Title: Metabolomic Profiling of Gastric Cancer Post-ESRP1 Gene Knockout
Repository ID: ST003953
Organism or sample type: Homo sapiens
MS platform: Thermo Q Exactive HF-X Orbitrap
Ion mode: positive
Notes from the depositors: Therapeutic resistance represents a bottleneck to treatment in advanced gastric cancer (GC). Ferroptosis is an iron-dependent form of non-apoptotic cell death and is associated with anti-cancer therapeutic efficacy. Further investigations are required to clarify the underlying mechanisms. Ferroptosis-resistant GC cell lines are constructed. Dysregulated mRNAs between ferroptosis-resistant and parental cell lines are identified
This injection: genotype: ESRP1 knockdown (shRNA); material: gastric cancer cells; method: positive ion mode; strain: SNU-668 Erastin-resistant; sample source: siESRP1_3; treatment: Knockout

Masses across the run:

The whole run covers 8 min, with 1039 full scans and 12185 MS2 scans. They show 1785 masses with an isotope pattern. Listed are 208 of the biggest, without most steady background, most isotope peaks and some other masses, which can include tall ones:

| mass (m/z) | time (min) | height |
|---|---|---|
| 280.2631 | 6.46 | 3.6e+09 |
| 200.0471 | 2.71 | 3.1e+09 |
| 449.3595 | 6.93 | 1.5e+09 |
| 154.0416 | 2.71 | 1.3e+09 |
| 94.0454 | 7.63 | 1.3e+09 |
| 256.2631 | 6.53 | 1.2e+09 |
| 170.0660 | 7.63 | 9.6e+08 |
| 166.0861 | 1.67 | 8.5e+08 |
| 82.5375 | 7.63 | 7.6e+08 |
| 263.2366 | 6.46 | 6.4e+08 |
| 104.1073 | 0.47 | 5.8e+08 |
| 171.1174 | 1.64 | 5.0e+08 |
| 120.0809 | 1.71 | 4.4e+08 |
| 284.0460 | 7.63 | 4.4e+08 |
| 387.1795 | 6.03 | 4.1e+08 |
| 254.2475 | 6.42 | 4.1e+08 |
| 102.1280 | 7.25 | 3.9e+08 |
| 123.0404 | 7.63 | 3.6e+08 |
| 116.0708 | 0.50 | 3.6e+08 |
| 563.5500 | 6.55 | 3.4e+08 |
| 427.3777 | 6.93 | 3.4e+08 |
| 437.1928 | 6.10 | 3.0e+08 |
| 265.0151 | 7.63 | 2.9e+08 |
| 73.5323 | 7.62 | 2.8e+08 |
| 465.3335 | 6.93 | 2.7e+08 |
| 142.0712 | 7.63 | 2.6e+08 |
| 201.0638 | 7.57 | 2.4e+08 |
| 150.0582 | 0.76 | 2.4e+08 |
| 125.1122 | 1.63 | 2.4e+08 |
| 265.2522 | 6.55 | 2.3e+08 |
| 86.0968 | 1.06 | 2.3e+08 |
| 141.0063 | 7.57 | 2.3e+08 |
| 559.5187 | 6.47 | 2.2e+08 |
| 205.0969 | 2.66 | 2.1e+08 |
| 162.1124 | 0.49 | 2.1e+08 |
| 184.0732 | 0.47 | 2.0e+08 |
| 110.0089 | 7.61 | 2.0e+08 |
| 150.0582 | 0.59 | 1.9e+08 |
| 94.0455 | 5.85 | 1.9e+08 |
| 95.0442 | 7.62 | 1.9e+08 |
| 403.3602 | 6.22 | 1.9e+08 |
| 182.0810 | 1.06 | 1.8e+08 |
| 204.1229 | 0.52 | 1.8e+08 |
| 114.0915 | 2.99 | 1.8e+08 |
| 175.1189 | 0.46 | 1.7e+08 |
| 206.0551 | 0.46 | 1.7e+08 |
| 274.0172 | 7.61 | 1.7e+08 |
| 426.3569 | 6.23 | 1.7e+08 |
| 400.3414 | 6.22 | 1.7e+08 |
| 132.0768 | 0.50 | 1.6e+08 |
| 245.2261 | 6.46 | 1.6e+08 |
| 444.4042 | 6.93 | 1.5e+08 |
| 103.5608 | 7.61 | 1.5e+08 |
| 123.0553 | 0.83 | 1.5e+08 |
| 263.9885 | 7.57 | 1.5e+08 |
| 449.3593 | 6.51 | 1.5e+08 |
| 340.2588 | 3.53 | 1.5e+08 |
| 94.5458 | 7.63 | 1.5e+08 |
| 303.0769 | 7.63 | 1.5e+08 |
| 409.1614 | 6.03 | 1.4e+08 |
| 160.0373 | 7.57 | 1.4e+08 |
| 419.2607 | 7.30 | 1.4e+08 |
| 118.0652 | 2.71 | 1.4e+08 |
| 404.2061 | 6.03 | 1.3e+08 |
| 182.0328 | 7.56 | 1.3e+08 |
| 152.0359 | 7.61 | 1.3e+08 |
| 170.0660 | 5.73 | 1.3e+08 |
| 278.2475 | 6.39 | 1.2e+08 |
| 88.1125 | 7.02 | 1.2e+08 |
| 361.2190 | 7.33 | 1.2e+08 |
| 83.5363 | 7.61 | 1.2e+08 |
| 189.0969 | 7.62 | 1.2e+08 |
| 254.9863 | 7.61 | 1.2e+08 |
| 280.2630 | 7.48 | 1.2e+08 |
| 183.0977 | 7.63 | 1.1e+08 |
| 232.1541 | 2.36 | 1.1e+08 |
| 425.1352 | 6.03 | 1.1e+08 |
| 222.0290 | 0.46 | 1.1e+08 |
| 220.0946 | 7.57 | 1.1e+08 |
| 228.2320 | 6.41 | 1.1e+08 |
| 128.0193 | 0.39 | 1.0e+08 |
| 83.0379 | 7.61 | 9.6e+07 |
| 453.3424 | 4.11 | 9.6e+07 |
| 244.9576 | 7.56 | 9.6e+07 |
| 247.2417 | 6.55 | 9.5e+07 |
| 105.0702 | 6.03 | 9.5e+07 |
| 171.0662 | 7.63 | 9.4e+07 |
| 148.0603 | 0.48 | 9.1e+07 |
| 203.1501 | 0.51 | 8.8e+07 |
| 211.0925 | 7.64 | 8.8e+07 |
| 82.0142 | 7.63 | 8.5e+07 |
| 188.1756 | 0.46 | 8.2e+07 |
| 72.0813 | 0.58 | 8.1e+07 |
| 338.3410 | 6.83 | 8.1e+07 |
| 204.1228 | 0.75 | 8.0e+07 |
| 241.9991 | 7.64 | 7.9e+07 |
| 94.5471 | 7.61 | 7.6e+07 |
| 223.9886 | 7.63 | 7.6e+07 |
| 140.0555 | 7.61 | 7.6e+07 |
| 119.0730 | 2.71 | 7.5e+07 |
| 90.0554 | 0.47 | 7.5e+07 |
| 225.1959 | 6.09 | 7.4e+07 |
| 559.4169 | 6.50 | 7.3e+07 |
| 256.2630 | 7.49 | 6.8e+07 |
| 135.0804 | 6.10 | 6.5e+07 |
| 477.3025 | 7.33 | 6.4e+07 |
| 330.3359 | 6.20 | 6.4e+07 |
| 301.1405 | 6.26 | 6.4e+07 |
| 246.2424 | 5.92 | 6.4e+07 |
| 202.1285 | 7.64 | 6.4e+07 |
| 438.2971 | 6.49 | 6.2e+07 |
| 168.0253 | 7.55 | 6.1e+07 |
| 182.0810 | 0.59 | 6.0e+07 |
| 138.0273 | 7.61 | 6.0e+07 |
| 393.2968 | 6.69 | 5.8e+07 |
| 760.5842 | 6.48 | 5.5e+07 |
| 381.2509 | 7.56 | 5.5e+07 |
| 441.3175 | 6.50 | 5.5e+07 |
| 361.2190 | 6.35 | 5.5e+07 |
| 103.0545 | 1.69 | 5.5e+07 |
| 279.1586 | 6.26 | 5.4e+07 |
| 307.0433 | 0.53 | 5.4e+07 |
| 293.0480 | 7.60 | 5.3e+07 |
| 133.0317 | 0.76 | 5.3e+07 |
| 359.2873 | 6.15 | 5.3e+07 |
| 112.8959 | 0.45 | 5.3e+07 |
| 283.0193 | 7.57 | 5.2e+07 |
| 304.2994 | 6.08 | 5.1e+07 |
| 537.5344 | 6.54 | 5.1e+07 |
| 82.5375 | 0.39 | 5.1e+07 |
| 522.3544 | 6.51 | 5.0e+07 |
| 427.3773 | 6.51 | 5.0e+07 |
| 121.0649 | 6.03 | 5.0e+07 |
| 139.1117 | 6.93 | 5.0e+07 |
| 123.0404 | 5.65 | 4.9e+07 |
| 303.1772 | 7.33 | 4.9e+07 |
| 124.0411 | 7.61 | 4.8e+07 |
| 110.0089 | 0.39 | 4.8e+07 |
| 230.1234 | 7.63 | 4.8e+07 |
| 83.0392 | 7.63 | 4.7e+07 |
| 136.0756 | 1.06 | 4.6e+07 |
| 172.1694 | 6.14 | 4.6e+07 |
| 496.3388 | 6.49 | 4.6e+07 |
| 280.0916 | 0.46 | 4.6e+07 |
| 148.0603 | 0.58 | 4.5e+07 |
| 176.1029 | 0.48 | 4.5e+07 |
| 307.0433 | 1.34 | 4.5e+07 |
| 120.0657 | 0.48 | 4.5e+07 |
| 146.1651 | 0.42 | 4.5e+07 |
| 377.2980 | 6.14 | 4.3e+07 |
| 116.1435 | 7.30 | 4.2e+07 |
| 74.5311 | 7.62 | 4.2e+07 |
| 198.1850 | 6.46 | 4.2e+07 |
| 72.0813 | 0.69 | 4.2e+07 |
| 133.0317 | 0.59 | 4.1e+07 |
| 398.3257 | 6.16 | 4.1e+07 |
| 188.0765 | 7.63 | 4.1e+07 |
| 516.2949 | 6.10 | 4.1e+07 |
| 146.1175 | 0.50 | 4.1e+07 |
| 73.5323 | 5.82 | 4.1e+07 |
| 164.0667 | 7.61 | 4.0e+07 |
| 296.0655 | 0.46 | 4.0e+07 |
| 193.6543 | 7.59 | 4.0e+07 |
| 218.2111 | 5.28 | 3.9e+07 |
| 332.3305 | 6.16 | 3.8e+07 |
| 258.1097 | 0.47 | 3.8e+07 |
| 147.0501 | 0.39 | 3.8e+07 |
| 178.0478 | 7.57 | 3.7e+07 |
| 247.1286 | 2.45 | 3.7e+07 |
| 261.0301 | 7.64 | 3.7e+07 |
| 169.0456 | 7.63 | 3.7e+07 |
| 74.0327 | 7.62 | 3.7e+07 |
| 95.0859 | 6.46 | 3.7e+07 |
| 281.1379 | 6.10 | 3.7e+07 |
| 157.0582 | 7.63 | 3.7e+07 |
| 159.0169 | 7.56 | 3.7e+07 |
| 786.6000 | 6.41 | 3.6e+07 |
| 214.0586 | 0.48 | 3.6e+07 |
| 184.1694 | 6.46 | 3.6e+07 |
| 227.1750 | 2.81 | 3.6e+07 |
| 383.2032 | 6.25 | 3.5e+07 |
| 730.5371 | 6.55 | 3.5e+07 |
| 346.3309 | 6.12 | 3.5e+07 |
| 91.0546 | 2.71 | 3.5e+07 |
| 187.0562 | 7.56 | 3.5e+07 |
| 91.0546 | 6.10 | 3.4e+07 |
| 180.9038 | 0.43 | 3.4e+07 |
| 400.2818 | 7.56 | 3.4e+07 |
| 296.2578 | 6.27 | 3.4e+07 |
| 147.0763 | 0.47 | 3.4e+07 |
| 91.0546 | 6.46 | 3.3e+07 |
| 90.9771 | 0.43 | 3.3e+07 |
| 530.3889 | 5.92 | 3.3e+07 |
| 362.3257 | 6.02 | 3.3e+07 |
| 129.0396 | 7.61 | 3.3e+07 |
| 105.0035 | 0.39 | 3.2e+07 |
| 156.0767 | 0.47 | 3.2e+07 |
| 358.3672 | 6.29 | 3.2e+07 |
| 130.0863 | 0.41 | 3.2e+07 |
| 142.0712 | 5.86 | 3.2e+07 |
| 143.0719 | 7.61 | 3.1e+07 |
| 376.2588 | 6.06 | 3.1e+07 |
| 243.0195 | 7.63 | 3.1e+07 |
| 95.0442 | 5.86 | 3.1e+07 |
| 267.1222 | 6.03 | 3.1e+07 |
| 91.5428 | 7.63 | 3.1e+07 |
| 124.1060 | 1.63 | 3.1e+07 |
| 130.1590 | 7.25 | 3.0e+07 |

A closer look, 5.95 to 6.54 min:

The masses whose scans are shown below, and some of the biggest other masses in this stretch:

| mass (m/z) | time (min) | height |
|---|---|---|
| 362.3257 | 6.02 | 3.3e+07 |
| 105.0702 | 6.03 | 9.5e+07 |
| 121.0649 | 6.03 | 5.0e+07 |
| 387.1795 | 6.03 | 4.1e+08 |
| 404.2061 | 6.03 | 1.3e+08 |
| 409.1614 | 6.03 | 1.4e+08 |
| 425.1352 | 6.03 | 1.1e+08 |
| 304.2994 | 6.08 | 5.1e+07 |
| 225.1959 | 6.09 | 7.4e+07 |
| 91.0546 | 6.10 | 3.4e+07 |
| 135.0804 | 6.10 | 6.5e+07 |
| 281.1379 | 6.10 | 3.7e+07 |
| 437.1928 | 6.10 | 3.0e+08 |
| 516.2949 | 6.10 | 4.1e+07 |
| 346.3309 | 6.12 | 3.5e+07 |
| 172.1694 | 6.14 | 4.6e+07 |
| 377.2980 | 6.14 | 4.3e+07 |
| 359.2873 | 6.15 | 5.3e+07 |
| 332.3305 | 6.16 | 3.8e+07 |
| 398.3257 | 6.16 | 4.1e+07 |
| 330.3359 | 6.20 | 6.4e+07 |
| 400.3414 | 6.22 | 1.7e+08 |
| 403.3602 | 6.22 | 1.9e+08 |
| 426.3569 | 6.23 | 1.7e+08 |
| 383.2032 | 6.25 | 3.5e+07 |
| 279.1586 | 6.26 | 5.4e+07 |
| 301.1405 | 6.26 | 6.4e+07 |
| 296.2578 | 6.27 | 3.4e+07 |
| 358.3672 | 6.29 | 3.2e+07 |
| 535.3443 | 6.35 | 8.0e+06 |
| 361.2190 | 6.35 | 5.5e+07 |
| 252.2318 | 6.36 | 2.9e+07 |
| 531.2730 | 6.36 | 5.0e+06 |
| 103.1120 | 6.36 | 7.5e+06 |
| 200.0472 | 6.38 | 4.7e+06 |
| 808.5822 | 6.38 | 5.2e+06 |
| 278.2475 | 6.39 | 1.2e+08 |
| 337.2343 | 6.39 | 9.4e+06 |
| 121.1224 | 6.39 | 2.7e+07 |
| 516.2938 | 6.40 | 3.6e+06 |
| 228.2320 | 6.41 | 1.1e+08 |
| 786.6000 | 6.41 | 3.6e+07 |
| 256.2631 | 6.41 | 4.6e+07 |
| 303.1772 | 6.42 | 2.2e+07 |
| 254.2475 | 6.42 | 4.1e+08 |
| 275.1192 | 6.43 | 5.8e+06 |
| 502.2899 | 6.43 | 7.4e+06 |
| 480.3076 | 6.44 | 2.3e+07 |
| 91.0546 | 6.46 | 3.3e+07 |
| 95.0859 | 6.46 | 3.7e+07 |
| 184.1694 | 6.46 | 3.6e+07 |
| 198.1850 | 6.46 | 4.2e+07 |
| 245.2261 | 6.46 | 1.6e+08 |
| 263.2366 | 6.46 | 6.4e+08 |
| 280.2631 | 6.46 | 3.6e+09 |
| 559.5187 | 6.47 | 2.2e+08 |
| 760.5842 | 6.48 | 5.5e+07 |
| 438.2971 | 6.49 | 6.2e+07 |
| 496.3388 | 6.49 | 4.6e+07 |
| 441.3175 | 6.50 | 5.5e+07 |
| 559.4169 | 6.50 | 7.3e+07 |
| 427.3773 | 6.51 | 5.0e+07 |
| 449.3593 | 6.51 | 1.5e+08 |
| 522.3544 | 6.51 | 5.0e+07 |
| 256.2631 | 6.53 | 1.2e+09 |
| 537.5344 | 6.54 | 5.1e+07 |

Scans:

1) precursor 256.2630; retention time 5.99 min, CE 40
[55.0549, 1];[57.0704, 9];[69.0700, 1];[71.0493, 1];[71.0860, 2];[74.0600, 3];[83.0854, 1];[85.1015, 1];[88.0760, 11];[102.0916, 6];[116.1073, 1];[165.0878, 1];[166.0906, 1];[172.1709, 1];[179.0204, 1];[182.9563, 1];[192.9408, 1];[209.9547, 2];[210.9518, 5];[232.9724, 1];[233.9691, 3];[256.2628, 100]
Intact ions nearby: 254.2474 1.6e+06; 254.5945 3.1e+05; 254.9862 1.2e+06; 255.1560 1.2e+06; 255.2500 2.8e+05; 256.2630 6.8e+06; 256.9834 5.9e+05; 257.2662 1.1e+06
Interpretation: [M+H]+ of C16H33NO; probably Palmitamide, CCCCCCCCCCCCCCCC(N)=O or a near isomer.
Fragment ions: 256.2628 = precursor | 116.1073 = C6H14NO+ | 102.0916 = C5H12NO+ | 88.0760 = C4H10NO+ | 85.1015 = C6H13+ | 83.0854 = C6H11+ | 74.0600 = C3H8NO+ | 71.0860 = C5H11+ | 71.0493 = C4H7O+ | 69.0700 = C5H9+ | 57.0704 = C4H9+ | 55.0549 = C4H7+
Ranked candidates for C16H33NO [M+H]+: Palmitamide, CCCCCCCCCCCCCCCC(N)=O (47%) | none of these (53%)

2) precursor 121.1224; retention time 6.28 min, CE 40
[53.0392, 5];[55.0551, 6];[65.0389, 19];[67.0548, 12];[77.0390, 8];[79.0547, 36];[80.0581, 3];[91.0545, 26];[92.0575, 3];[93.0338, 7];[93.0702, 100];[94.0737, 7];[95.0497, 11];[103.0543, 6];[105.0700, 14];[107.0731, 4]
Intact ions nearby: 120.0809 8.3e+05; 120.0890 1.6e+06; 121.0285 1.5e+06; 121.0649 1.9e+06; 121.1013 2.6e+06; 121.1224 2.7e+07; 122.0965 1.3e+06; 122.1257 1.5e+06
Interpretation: No formula scored well. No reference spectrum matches.

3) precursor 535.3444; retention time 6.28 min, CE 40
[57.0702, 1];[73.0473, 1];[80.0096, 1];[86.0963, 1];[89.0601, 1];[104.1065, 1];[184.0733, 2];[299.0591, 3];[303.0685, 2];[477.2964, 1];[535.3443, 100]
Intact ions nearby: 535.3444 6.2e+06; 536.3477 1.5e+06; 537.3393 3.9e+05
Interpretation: Reads as siloxane background ion. This scan alone may not settle the call.

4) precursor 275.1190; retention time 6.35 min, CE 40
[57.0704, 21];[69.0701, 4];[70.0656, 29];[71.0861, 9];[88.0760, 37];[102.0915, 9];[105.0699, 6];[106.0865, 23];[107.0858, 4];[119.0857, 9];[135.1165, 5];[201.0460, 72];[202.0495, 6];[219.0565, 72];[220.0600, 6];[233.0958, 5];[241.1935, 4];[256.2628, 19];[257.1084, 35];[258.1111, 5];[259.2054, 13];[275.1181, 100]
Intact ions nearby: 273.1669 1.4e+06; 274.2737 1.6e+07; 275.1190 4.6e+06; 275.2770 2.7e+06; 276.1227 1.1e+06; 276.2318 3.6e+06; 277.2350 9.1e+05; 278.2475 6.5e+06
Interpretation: Precursor loses H2O to 257.1084, C4H8 to 219.0565. Fragments with one fitting formula: 135.1165 C10H15+, 119.0857 C9H11+, 107.0858 C8H11+, 106.0865 C4H12NO2+, 105.0699 C8H9+, 102.0915 C5H12NO+, 88.0760 C4H10NO+, 71.0861 C5H11+, 70.0656 C4H8N+, 69.0701 C5H9+, 57.0704 C4H9+. Often a marker: 70.0656 (proline immonium); isomers are possible. No formula scored well. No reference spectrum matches.

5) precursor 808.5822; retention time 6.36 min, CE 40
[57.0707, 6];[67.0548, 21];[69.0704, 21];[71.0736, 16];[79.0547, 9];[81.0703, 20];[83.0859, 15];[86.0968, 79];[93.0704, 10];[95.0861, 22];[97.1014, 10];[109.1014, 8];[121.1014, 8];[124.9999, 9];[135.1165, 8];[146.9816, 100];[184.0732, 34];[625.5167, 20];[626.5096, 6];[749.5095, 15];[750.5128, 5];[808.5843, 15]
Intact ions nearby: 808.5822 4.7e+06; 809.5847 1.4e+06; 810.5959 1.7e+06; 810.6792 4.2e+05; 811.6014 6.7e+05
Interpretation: Ion C44H84NNaO8P+, likely [M+Na]+ of C44H84NO8P; structure open. Class: Glycerophospholipids.
Fragment ions: 808.5843 = precursor | 749.5095 = C41H75NaO8P+ | 146.9816 = C2H5NaO4P+ | 135.1165 = C10H15+ | 121.1014 = C9H13+ | 109.1014 = C8H13+ | 97.1014 = C7H13+ | 95.0861 = C7H11+ | 93.0704 = C7H9+ | 86.0968 = C5H12N+ | 83.0859 = C6H11+ | 81.0703 = C6H9+ | 79.0547 = C6H7+ | 69.0704 = C5H9+ | 67.0548 = C5H7+ | 57.0707 = C4H9+

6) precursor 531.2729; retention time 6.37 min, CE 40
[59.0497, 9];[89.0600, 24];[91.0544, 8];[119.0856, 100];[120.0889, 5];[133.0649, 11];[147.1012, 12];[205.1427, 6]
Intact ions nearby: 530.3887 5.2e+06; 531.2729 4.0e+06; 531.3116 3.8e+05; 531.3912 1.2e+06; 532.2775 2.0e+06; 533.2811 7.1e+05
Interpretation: Fragments with one fitting formula: 119.0856 C9H11+, 91.0544 C7H7+, 89.0600 C4H9O2+, 59.0497 C3H7O+. Often a marker: 89.0600 (polyethylene glycol unit); isomers are possible. No formula scored well. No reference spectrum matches.

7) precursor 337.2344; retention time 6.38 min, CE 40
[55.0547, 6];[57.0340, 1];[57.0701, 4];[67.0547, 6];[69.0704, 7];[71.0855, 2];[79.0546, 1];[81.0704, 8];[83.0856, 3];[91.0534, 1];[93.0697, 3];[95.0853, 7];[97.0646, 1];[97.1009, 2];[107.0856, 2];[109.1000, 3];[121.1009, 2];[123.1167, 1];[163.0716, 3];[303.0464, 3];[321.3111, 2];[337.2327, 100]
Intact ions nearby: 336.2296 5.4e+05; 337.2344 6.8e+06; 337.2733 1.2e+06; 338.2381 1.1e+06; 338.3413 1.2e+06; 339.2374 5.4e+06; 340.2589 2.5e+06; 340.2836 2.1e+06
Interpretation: Fragments with one fitting formula: 123.1167 C9H15+, 121.1009 C9H13+, 107.0856 C8H11+, 97.1009 C7H13+, 97.0646 C6H9O+, 95.0853 C7H11+, 93.0697 C7H9+, 83.0856 C6H11+, 81.0704 C6H9+, 79.0546 C6H7+, 71.0855 C5H11+, 69.0704 C5H9+, 67.0547 C5H7+, 57.0701 C4H9+, 57.0340 C3H5O+, 55.0547 C4H7+. Candidate ion formulas, none certain: C18H34NaO4+ 0.08. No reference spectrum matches.

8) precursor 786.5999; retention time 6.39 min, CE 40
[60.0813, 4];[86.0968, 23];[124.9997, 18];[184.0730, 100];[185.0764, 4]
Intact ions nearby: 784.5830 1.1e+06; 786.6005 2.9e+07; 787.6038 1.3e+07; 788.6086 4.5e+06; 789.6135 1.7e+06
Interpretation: Elutes with scan 5, and together they fit one molecule, C44H84NO8P, as [M+Na]+ there and [M+H]+ here. phosphatidylcholine; PC 36:2; C44H84NO8P; [M+H]+.
Fragment ions: 184.0730 = C5H15NO4P+ | 124.9997 = C2H6O4P+ | 86.0968 = C5H12N+ | 60.0813 = C3H10N+

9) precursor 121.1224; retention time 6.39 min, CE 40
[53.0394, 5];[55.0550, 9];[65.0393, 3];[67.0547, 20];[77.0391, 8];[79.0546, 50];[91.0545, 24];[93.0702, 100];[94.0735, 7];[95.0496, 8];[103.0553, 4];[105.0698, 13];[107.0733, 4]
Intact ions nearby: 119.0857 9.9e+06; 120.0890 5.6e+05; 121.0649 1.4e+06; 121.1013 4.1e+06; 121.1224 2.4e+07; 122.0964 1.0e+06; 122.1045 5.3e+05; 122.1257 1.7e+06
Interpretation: No formula scored well. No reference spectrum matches.

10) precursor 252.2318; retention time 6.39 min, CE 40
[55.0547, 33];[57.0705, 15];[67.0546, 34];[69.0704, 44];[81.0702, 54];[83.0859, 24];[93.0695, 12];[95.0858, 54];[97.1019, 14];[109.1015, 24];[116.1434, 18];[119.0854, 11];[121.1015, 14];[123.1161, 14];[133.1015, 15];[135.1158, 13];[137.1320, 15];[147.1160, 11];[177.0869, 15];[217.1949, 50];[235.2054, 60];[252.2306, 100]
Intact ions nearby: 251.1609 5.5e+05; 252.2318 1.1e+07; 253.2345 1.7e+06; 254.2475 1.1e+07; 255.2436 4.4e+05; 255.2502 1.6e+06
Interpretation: Precursor loses NH3 to 235.2054, H2O + NH3 to 217.1949. Candidate ion formulas, none certain: C16H30NO+ 0.93. Top candidate: [M+H]+ of C16H29NO. Under C16H30NO+: fragment formulas: 235.2054 C16H27O+, 217.1949 C16H25+, 137.1320 C10H17+, 133.1015 C10H13+, 123.1161 C9H15+, 121.1015 C9H13+, 119.0854 C9H11+, 116.1434 C7H18N+, 109.1015 C8H13+, 97.1019 C7H13+, 95.0858 C7H11+, 93.0695 C7H9+, 83.0859 C6H11+, 81.0702 C6H9+, 69.0704 C5H9+, 67.0546 C5H7+, 57.0705 C4H9+, 55.0547 C4H7+. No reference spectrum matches.

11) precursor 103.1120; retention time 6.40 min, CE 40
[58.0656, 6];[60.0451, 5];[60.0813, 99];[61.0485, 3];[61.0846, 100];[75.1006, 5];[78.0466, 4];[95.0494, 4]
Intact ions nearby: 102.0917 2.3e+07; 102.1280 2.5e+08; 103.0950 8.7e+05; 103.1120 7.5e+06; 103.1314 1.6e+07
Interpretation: Tentative composition C6H15O+. Another ion of the same compound would help confirm this. The spectrum may be mixed.

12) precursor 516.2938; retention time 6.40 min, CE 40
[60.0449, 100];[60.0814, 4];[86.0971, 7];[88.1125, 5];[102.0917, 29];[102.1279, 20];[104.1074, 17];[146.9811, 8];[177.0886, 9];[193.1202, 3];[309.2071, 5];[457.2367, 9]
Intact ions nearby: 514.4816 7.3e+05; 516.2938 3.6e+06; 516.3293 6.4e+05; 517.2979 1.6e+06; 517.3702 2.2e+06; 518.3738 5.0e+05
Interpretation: Fragments with one fitting formula: 104.1074 C5H14NO+, 102.1279 C6H16N+, 102.0917 C5H12NO+, 88.1125 C5H14N+, 86.0971 C5H12N+, 60.0449 C2H6NO+. Often a marker: 104.1074 (choline); isomers are possible. No formula scored well. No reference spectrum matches.

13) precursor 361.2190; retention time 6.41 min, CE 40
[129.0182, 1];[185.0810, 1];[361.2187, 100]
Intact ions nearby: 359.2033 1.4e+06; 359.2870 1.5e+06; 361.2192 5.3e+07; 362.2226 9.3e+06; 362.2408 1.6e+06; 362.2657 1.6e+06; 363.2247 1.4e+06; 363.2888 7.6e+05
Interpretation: Ion C16H34NaO7+, likely [M+Na]+ of C16H34O7; structure open. Another ion of the same compound would help confirm this.
Fragment ions: 361.2187 = precursor | 185.0810 = C9H13O4+ | 129.0182 = C5H5O4+

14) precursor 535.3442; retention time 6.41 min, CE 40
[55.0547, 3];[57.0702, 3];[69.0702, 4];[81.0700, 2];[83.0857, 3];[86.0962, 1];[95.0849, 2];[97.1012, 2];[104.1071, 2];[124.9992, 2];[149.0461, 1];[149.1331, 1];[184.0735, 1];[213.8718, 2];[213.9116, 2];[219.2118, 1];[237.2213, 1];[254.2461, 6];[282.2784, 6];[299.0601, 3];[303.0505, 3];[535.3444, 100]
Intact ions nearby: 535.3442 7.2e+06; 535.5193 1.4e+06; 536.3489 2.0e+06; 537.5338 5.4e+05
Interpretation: Fragments with one fitting formula: 149.1331 C11H17+, 149.0461 C6H5N4O+, 104.1071 C5H14NO+, 97.1012 C7H13+, 86.0962 C5H12N+, 83.0857 C6H11+, 81.0700 C6H9+, 69.0702 C5H9+, 57.0702 C4H9+, 55.0547 C4H7+. Often a marker: 104.1071 (choline); isomers are possible. No formula scored well. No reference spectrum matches.

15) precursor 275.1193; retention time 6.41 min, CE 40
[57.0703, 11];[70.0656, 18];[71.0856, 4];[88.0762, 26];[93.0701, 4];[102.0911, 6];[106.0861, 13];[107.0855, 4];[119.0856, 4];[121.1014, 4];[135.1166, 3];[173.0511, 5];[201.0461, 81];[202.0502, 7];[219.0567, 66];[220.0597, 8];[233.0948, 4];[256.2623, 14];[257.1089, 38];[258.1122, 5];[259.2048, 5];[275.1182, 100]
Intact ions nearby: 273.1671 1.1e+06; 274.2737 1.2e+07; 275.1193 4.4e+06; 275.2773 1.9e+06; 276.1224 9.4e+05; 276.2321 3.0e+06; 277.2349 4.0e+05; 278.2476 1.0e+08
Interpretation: Precursor loses H2O to 257.1089, C4H8 to 219.0567. Fragments with one fitting formula: 106.0861 C4H12NO2+, 102.0911 C5H12NO+, 88.0762 C4H10NO+, 70.0656 C4H8N+, 57.0703 C4H9+. Often a marker: 70.0656 (proline immonium); isomers are possible. No formula scored well. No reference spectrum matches.

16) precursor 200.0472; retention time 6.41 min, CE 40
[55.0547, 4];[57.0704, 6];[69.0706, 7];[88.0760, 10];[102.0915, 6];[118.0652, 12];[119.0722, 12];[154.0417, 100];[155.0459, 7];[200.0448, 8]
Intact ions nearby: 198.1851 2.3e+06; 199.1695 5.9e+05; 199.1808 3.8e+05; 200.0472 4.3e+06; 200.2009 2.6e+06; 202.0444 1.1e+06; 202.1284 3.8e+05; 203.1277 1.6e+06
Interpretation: [M+H]+ of C9H10ClNO2; probably Fenclonine, NC(Cc1ccc(Cl)cc1)C(=O)O or a near isomer.
Fragment ions: 154.0417 = C8H9ClN+ | 119.0722 = C8H9N+• | 118.0652 = C8H8N+ | 69.0706 = C5H9+ | 57.0704 = C4H9+
Ranked candidates for C9H10ClNO2 [M+H]+: Fenclonine, NC(Cc1ccc(Cl)cc1)C(=O)O (44%) | none of these (56%)

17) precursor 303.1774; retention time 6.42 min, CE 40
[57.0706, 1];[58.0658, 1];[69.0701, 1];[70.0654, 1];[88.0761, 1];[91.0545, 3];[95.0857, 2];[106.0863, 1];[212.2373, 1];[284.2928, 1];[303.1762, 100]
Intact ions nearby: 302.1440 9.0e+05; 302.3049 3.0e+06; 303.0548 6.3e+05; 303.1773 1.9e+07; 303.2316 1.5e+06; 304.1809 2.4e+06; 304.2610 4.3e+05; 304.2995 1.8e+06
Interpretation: Fragments with one fitting formula: 106.0863 C4H12NO2+, 95.0857 C7H11+, 91.0545 C7H7+, 88.0761 C4H10NO+, 70.0654 C4H8N+, 69.0701 C5H9+, 58.0658 C3H8N+, 57.0706 C4H9+. Often a marker: 91.0545 (benzyl or tropylium), 70.0654 (proline immonium); isomers are possible. No formula scored well. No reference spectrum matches.

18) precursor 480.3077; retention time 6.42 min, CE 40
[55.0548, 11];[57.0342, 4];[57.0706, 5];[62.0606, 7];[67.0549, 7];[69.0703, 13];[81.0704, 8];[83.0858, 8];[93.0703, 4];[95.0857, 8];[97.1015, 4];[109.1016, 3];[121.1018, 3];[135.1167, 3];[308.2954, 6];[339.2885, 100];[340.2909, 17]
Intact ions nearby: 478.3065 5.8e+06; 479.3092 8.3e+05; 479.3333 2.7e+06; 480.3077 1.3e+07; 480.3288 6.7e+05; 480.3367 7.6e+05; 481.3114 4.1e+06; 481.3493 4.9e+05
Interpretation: [M+H]+ of LPE 18:1, C23H46NO7P (rule-based lipid annotation).
Fragment ions: 339.2885 = C21H39O3+ | 308.2954 = C20H38NO+ | 97.1015 = C7H13+ | 95.0857 = C7H11+ | 93.0703 = C7H9+ | 83.0858 = C6H11+ | 81.0704 = C6H9+ | 69.0703 = C5H9+ | 67.0549 = C5H7+ | 62.0606 = C2H8NO+ | 57.0706 = C4H9+ | 55.0548 = C4H7+

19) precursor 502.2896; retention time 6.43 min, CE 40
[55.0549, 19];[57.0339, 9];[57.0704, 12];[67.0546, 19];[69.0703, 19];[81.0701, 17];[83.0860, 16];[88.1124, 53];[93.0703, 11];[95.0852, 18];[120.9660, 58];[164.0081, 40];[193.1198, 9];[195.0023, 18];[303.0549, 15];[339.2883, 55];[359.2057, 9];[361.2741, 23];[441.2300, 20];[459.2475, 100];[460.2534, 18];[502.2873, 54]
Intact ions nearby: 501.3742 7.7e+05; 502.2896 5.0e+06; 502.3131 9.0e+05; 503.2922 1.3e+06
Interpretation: Appears at about the same time as scan 18, and the two masses fit one molecule, C23H46NO7P, as [M+H]+ there and [M+Na]+ here. From this scan alone: Fragments with one fitting formula: 95.0852 C7H11+, 93.0703 C7H9+, 88.1124 C5H14N+, 83.0860 C6H11+, 81.0701 C6H9+, 69.0703 C5H9+, 67.0546 C5H7+, 57.0704 C4H9+, 57.0339 C3H5O+. No formula scored well. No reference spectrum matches.

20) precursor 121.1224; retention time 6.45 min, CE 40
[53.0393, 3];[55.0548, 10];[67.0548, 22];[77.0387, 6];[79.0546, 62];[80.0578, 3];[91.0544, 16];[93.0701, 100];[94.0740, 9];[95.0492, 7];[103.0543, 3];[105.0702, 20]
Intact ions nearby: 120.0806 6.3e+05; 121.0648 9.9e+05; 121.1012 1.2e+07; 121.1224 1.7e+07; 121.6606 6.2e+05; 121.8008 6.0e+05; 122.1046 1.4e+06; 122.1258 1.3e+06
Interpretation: No formula scored well. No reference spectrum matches.

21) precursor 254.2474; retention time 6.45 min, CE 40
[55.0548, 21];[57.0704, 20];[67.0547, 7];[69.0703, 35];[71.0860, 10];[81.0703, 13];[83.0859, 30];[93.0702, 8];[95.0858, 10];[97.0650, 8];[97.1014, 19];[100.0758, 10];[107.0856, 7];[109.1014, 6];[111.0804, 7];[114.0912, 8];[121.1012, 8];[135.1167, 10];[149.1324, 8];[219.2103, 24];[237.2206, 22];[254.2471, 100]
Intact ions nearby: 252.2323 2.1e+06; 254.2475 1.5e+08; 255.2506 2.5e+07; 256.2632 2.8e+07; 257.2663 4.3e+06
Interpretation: Ion formula C16H32NO+; adduct and structure open. Class: Fatty Acyls.
Fragment ions: 254.2471 = precursor | 237.2206 = C16H29O+ | 219.2103 = C16H27+ | 135.1167 = C10H15+ | 121.1012 = C9H13+ | 114.0912 = C6H12NO+ | 111.0804 = C7H11O+ | 109.1014 = C8H13+ | 107.0856 = C8H11+ | 100.0758 = C5H10NO+ | 97.1014 = C7H13+ | 97.0650 = C6H9O+ | 95.0858 = C7H11+ | 93.0702 = C7H9+ | 83.0859 = C6H11+ | 81.0703 = C6H9+ | 71.0860 = C5H11+ | 69.0703 = C5H9+ | 67.0547 = C5H7+ | 57.0704 = C4H9+ | 55.0548 = C4H7+

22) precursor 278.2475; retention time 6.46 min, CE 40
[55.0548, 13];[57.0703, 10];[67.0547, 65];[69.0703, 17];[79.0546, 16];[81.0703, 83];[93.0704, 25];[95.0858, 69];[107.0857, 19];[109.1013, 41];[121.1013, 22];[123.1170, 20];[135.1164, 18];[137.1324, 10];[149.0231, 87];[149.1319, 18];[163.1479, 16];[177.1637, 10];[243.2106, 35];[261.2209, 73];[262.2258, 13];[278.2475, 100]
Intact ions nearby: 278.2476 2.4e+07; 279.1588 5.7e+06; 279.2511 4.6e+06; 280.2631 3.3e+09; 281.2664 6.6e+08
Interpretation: Tentative composition C18H32NO+.
Fragment ions: 278.2475 = precursor | 261.2209 = C18H29O+ | 243.2106 = C18H27+ | 177.1637 = C13H21+ | 163.1479 = C12H19+ | 149.1319 = C11H17+ | 137.1324 = C10H17+ | 135.1164 = C10H15+ | 123.1170 = C9H15+ | 121.1013 = C9H13+ | 109.1013 = C8H13+ | 107.0857 = C8H11+ | 95.0858 = C7H11+ | 93.0704 = C7H9+ | 81.0703 = C6H9+ | 79.0546 = C6H7+ | 69.0703 = C5H9+ | 67.0547 = C5H7+ | 57.0703 = C4H9+ | 55.0548 = C4H7+

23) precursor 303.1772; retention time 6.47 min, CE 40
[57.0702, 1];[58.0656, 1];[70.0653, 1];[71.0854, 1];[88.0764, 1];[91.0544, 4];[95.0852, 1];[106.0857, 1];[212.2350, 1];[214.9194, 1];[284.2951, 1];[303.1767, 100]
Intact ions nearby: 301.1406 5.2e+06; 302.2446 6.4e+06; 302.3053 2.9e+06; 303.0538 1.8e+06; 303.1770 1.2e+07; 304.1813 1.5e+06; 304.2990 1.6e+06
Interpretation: Fragments with one fitting formula: 95.0852 C7H11+, 91.0544 C7H7+, 88.0764 C4H10NO+, 71.0854 C5H11+, 70.0653 C4H8N+, 58.0656 C3H8N+, 57.0702 C4H9+. Often a marker: 91.0544 (benzyl or tropylium), 70.0653 (proline immonium); isomers are possible. No formula scored well. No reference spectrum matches.

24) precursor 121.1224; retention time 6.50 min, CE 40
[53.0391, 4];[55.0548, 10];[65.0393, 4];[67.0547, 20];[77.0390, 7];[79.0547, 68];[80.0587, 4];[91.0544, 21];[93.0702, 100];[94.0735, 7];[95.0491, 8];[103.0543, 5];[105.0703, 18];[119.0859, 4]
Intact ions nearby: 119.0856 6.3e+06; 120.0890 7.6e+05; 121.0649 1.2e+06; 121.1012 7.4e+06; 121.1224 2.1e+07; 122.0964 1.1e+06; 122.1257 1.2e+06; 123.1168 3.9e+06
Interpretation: No formula scored well. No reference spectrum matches.

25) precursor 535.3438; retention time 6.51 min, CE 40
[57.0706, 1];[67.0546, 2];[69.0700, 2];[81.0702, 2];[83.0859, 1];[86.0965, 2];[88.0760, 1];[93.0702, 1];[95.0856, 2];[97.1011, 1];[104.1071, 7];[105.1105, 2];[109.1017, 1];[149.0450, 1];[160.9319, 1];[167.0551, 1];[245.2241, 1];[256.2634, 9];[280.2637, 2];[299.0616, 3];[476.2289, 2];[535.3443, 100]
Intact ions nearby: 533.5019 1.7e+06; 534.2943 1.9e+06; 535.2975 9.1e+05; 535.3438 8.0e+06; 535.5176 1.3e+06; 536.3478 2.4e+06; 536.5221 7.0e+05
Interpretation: Fragments with one fitting formula: 109.1017 C8H13+, 104.1071 C5H14NO+, 97.1011 C7H13+, 95.0856 C7H11+, 93.0702 C7H9+, 88.0760 C4H10NO+, 86.0965 C5H12N+, 83.0859 C6H11+, 81.0702 C6H9+, 69.0700 C5H9+, 67.0546 C5H7+. Often a marker: 104.1071 (choline), 86.0965 (leucine or isoleucine immonium); isomers are possible. No formula scored well. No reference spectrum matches.

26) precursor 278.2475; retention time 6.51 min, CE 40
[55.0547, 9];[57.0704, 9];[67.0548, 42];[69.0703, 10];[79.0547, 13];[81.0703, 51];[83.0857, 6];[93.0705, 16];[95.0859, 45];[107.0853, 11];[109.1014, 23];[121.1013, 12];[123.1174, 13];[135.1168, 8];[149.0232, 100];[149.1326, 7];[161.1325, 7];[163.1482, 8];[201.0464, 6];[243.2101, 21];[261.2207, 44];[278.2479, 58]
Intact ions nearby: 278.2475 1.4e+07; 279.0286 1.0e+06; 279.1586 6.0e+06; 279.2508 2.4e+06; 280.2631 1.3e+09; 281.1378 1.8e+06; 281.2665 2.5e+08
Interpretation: Tentative composition C18H32NO+.
Fragment ions: 278.2479 = precursor | 261.2207 = C18H29O+ | 243.2101 = C18H27+ | 163.1482 = C12H19+ | 161.1325 = C12H17+ | 149.1326 = C11H17+ | 135.1168 = C10H15+ | 123.1174 = C9H15+ | 121.1013 = C9H13+ | 109.1014 = C8H13+ | 107.0853 = C8H11+ | 95.0859 = C7H11+ | 93.0705 = C7H9+ | 83.0857 = C6H11+ | 81.0703 = C6H9+ | 79.0547 = C6H7+ | 69.0703 = C5H9+ | 67.0548 = C5H7+ | 57.0704 = C4H9+ | 55.0547 = C4H7+

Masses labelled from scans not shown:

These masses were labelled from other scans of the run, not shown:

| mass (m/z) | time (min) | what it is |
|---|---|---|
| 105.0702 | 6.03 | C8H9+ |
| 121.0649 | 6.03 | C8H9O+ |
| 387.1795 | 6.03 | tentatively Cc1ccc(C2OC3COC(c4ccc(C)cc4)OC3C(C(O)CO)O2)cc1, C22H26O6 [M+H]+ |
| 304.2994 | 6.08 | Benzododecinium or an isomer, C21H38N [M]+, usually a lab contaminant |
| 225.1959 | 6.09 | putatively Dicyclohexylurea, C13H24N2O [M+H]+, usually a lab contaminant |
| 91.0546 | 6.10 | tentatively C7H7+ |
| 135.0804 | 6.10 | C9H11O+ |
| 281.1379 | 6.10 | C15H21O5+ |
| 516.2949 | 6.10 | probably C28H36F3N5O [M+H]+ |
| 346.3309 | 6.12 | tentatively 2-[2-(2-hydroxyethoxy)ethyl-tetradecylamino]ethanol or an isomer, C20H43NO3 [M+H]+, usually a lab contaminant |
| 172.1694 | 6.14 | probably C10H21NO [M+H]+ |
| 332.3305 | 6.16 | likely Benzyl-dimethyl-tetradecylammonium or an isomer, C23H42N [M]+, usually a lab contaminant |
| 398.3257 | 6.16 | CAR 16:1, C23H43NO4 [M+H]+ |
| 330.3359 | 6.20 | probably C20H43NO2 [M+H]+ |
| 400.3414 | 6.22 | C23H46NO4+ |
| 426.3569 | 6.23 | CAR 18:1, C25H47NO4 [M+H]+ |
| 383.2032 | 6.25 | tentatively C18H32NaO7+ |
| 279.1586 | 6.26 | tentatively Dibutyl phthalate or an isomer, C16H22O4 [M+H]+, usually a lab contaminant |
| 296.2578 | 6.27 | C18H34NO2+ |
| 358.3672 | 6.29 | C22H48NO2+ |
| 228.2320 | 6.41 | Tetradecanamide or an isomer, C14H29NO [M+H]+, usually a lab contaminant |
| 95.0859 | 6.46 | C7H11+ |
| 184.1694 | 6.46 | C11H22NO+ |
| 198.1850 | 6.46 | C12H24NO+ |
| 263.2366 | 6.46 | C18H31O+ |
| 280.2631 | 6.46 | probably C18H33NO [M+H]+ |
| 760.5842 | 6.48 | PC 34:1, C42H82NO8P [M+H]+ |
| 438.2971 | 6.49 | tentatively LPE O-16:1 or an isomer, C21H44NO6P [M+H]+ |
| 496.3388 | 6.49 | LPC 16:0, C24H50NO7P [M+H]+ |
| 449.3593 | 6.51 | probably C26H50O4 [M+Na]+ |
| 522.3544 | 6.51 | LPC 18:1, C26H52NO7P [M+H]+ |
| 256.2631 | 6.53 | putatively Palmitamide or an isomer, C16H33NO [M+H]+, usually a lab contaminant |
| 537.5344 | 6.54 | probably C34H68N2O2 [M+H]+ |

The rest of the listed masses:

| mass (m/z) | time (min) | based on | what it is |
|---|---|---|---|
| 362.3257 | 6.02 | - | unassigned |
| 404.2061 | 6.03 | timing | probably [M+NH4]+ of the molecule that gives 387.1795 (C22H26O6) |
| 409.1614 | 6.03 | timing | probably [M+Na]+ of the molecule that gives 387.1795 (C22H26O6) |
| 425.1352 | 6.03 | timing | probably [M+K]+ of the molecule that gives 387.1795 (C22H26O6) |
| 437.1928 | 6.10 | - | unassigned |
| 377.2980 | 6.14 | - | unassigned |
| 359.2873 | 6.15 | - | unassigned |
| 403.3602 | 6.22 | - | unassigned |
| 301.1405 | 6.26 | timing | probably [M+Na]+ of the molecule that gives 279.1586 (tentatively Dibutyl phthalate or an isomer), usually a lab contaminant |
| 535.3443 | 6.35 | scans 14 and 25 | unassigned |
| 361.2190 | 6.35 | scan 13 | probably C16H34O7 [M+Na]+ |
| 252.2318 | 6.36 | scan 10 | unassigned |
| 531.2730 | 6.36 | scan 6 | unassigned |
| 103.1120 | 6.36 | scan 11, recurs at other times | tentatively C6H15O+ (the spectrum may be mixed) (perhaps background, or a peak's tail) |
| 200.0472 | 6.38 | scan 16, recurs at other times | likely Fenclonine or an isomer, C9H10ClNO2 [M+H]+, often an added standard (perhaps background, or a peak's tail) |
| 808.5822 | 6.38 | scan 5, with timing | probably [M+Na]+ of the molecule that gives 786.6000 (PC 36:2) |
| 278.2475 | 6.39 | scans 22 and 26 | tentatively C18H32NO+ |
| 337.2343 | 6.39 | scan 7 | unassigned |
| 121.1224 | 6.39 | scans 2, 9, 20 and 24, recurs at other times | unassigned (perhaps background, or a peak's tail) |
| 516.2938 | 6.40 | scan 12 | unassigned |
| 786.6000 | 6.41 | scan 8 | PC 36:2, C44H84NO8P [M+H]+ |
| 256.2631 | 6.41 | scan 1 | likely Palmitamide or an isomer, C16H33NO [M+H]+, usually a lab contaminant |
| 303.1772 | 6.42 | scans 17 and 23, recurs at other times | unassigned (perhaps background, or a peak's tail) |
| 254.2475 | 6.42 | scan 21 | C16H32NO+ |
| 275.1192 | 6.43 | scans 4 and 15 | unassigned |
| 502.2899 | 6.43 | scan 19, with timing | probably [M+Na]+ of the molecule that gives 480.3076 (LPE 18:1) |
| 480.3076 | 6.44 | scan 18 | LPE 18:1, C23H46NO7P [M+H]+ |
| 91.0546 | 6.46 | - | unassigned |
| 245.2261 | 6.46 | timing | probably [M+H-H2O]+ of the molecule that gives 263.2366 (C18H30O) |
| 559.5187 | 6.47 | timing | probably [2M+H]+ of the molecule that gives 280.2631 (C18H33NO) |
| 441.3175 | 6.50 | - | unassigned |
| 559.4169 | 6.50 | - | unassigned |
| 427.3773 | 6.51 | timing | probably [M+H]+ of the molecule that gives 449.3593 (C26H50O4) |

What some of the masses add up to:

- At 6.03 min, 4 masses probably come from one molecule, tentatively Cc1ccc(C2OC3COC(c4ccc(C)cc4)OC3C(C(O)CO)O2)cc1 (C22H26O6): 387.1795 [M+H]+, 409.1614 [M+Na]+, 404.2061 [M+NH4]+ and 425.1352 [M+K]+.
- At 6.26 min, 2 masses probably come from one molecule, tentatively Dibutyl phthalate or an isomer (C16H22O4), usually a lab contaminant: 279.1586 [M+H]+ and 301.1405 [M+Na]+.
- At 6.41 min, 2 masses probably come from one molecule, PC 36:2 (C44H84NO8P): 786.6000 [M+H]+ and 808.5822 [M+Na]+.
- At 6.44 min, 2 masses probably come from one molecule, LPE 18:1 (C23H46NO7P): 480.3076 [M+H]+ and 502.2899 [M+Na]+.
- At 6.46 min, 2 masses probably come from one molecule, C18H33NO: 280.2631 [M+H]+ and 559.5187 [2M+H]+.
- At 6.46 min, 2 masses probably come from one molecule, C18H30O: 263.2366 [M+H]+ and 245.2261 [M+H-H2O]+.
- At 6.51 min, 2 masses probably come from one molecule, C26H50O4: 449.3593 [M+Na]+ and 427.3773 [M+H]+.